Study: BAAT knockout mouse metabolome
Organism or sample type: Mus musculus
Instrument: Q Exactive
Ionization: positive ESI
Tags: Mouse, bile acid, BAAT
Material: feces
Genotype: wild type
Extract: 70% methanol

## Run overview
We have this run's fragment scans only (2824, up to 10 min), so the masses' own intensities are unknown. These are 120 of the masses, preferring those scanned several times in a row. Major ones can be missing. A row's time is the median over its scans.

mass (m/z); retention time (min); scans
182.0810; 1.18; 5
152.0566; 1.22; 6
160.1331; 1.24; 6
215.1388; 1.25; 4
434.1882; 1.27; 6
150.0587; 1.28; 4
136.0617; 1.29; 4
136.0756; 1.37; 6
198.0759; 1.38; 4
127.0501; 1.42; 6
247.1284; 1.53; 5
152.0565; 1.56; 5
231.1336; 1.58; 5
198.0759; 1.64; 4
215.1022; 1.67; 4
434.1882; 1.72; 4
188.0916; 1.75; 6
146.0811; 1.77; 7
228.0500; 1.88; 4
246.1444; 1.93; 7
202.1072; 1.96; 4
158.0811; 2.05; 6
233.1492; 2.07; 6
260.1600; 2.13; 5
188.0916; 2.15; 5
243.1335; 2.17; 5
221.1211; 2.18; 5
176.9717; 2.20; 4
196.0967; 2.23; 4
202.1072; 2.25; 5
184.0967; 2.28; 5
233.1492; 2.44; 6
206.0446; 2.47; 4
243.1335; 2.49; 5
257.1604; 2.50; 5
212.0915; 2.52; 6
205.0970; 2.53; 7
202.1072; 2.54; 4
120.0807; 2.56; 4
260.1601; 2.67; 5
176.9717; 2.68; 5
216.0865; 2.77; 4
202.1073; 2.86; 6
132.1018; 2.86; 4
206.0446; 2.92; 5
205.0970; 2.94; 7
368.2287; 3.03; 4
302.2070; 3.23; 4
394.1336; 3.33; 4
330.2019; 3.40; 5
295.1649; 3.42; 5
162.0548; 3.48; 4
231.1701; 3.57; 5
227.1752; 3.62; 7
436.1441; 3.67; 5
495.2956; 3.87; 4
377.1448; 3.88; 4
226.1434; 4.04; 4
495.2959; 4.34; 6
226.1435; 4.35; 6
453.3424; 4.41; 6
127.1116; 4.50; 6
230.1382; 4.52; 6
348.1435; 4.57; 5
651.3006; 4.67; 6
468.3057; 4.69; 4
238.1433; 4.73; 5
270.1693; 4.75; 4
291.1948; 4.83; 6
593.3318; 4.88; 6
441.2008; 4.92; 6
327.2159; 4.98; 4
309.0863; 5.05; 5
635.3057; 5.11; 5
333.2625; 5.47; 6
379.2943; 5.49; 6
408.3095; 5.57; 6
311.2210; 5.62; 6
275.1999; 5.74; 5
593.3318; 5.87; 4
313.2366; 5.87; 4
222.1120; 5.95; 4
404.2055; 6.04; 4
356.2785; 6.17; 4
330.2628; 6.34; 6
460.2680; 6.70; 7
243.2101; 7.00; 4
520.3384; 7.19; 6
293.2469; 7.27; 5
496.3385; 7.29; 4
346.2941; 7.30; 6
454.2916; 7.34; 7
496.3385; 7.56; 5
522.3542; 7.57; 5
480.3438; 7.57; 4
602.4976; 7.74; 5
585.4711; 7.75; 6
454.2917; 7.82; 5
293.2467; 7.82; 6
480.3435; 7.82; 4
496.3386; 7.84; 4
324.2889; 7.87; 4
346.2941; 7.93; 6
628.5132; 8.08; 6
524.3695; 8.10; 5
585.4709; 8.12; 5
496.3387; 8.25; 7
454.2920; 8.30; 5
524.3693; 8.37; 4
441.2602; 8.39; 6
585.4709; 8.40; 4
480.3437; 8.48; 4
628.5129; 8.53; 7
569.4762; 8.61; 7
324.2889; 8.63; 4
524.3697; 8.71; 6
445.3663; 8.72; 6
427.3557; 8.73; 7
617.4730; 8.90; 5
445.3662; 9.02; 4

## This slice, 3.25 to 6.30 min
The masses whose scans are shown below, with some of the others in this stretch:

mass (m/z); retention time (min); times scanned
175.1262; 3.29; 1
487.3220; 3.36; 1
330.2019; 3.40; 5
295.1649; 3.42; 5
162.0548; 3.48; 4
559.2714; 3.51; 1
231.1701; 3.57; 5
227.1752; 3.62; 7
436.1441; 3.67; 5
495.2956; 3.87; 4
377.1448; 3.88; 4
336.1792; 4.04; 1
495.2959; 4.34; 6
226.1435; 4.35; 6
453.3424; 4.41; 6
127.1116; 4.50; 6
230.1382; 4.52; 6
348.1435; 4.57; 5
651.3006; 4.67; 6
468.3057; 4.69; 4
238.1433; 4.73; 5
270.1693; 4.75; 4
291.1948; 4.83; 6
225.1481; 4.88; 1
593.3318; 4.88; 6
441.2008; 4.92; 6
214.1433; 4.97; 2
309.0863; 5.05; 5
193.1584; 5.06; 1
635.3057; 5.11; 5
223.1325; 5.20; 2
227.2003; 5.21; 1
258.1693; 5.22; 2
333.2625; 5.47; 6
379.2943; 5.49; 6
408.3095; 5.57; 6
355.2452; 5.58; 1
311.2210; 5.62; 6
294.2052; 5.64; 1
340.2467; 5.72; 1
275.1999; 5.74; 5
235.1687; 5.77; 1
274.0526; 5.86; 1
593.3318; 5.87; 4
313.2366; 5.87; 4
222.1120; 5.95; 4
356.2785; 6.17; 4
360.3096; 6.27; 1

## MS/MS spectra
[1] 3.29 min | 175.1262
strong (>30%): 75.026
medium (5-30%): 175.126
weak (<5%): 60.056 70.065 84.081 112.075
Ion C8H19N2S+, likely [M+H]+ of C8H18N2S; structure open.

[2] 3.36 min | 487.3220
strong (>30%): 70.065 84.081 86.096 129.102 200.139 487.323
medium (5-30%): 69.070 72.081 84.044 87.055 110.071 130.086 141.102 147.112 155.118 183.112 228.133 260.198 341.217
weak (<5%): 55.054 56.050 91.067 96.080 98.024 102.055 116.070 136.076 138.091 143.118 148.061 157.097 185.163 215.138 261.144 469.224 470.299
Assigned product ions: 86.096 C5H12N+, 84.081 C5H10N+. Ion C22H43N6O6+, likely [M+H]+ of C22H42N6O6; structure open. Likely class: Polypeptides.

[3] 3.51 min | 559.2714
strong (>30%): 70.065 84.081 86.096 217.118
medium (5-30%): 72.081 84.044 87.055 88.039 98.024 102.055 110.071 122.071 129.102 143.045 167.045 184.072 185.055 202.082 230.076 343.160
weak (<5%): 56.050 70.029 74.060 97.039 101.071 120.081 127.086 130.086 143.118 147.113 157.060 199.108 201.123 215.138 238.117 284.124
Peaks explained: 217.118 C9H17N2O4+, 129.102 C6H13N2O+, 86.096 C5H12N+, 84.081 C5H10N+, 72.081 C4H10N+, 70.065 C4H8N+. Ion C23H39N6O10+, likely [M+H]+ of C23H38N6O10; structure open. Likely class: Polypeptides.

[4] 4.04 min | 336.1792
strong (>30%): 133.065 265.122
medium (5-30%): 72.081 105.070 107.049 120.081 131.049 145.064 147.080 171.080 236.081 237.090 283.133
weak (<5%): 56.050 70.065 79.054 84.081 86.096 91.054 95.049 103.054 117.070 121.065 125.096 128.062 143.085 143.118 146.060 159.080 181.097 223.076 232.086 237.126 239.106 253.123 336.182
Peaks explained: 265.122 C18H17O2+, 145.064 C10H9O+, 133.065 C9H9O+. Ion C18H26NO5+, likely [M+NH4]+ of C18H22O5; structure open.

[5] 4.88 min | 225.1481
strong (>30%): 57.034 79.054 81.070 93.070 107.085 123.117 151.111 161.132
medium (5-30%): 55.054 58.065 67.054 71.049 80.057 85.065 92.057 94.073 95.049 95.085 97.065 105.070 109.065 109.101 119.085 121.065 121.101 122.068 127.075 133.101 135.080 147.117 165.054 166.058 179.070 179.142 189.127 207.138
Assigned product ions: 107.085 C8H11+, 93.070 C7H9+. The ion is C13H21O3+.

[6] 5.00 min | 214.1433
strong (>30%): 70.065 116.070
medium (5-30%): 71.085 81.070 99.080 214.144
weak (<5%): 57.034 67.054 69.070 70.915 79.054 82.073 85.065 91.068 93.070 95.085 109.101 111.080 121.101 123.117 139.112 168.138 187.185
Assigned product ions: 116.070 C5H10NO2+, 70.065 C4H8N+. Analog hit: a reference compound | CCCCCCCCCCCC(=O)N1CCCC1C(=O)O | [M+H]+ | delta -84.0939 | -C6H12. So [M+H]+ of C11H19NO3. Probably C6H12 fewer (shorter chain); the site is not known. The scaffold is a hypothesis.

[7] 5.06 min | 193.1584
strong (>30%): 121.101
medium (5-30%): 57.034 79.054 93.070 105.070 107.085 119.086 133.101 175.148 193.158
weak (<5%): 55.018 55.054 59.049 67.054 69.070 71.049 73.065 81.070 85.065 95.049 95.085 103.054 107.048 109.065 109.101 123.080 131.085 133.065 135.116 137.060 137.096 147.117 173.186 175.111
The ion is C13H21O+.

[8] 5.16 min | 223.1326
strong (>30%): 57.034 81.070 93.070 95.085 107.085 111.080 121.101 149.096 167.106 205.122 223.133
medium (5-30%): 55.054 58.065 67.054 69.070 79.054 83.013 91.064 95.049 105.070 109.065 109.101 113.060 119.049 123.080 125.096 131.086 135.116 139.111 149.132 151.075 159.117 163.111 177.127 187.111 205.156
Fragments: 205.122 C13H17O2+, 149.096 C10H13O+. The ion is C13H19O3+.

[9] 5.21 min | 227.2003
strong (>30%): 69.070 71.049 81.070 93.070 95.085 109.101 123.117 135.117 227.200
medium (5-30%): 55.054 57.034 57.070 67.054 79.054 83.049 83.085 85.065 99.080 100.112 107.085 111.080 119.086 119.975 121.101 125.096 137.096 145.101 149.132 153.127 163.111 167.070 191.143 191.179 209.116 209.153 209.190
Ion C14H27O2+, likely [M+H]+ of C14H26O2; structure open.

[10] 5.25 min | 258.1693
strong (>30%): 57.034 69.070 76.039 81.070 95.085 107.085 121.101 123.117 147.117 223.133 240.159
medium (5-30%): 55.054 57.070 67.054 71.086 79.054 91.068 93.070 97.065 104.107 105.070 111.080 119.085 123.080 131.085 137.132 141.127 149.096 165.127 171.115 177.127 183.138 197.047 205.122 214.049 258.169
The ion is C13H24NO4+. Likely class: Carboxylic acids and derivatives.

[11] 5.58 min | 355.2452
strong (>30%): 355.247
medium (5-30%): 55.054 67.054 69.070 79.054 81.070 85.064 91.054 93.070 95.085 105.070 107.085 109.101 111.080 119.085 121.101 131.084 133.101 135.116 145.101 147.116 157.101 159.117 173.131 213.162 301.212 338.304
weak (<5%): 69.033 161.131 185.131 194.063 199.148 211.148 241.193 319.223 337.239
Fragments: 119.085 C9H11+, 95.085 C7H11+, 93.070 C7H9+, 81.070 C6H9+. Level 3: C20H34O5 | [M+H]+ | CC1CCC2(CO)C(C(=O)O)=CCCC2C1(C)CCC(CO)CCO or isomer. (Lipids and lipid-like molecules / Prenol lipids)

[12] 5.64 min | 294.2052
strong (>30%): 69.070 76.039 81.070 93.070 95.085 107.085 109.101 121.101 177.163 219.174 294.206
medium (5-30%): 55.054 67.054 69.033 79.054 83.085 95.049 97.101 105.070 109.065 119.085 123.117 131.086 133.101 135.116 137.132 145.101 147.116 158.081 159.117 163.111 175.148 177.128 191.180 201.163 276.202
Fragments: 219.174 C15H23O+, 121.101 C9H13+, 95.085 C7H11+, 81.070 C6H9+. The ion is C17H28NO3+.

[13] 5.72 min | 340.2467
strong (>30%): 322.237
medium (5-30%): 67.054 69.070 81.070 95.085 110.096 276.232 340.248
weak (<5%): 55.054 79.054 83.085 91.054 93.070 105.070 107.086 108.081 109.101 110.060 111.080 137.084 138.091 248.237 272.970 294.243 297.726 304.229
Fragments: 322.237 C19H32NO3+, 276.232 C18H30NO+, 95.085 C7H11+, 81.070 C6H9+, 69.070 C5H9+, 67.054 C5H7+. Ion C19H34NO4+, likely [M+H]+ of C19H33NO4; structure open.

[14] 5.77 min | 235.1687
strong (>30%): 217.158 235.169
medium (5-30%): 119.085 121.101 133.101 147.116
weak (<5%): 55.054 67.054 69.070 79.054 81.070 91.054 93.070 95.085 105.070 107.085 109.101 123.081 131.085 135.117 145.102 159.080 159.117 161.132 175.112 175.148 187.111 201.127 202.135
The ion is C15H23O2+. May be an in-source fragment.

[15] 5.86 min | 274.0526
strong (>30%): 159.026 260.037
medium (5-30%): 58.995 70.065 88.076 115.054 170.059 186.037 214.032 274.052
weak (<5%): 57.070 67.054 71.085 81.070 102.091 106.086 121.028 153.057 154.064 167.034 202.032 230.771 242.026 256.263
Ion C14H12NO3S+, likely [M+H]+ of C14H11NO3S; structure open.

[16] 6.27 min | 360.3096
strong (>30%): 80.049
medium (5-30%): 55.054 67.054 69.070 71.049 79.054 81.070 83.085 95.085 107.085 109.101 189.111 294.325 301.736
Level 4: C20H42NO4+.

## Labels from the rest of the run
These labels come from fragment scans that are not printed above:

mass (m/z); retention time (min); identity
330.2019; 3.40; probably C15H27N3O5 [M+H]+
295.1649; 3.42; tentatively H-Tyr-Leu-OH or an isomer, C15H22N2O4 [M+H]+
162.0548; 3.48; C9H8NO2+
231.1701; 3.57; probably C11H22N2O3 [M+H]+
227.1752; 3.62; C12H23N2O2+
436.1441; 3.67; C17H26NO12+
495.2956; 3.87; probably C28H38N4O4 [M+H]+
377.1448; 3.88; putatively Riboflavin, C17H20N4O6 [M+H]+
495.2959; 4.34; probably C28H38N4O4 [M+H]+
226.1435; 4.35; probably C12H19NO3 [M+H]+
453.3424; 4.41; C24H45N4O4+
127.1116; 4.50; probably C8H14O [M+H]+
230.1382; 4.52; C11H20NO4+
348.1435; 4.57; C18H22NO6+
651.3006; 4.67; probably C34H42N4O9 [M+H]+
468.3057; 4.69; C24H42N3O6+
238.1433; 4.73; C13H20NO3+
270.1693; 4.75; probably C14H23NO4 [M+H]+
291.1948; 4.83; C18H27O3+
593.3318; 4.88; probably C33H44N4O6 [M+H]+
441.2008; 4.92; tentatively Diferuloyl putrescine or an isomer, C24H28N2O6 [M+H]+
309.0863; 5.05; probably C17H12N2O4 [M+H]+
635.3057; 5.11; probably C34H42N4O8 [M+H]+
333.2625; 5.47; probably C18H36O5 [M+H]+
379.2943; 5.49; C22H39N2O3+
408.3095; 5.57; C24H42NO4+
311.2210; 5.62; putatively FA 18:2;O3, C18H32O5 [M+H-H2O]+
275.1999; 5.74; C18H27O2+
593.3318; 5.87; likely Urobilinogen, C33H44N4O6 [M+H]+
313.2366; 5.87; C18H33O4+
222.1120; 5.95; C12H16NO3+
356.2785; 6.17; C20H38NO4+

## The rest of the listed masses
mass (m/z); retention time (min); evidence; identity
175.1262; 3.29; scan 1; probably C8H18N2S [M+H]+
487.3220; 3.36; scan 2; probably C22H42N6O6 [M+H]+
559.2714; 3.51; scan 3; probably C23H38N6O10 [M+H]+
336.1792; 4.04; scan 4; probably C18H22O5 [M+NH4]+
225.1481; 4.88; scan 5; C13H21O3+
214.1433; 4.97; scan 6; probably C11H19NO3 [M+H]+
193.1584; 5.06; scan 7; C13H21O+
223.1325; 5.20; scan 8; C13H19O3+
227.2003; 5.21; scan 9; probably C14H26O2 [M+H]+
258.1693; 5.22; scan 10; C13H24NO4+
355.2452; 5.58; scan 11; tentatively CC1CCC2(CO)C(C(=O)O)=CCCC2C1(C)CCC(CO)CCO or an isomer, C20H34O5 [M+H]+
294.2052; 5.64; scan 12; C17H28NO3+
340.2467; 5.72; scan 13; probably C19H33NO4 [M+H]+
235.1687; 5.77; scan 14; C15H23O2+
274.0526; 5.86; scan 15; probably C14H11NO3S [M+H]+
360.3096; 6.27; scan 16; C20H42NO4+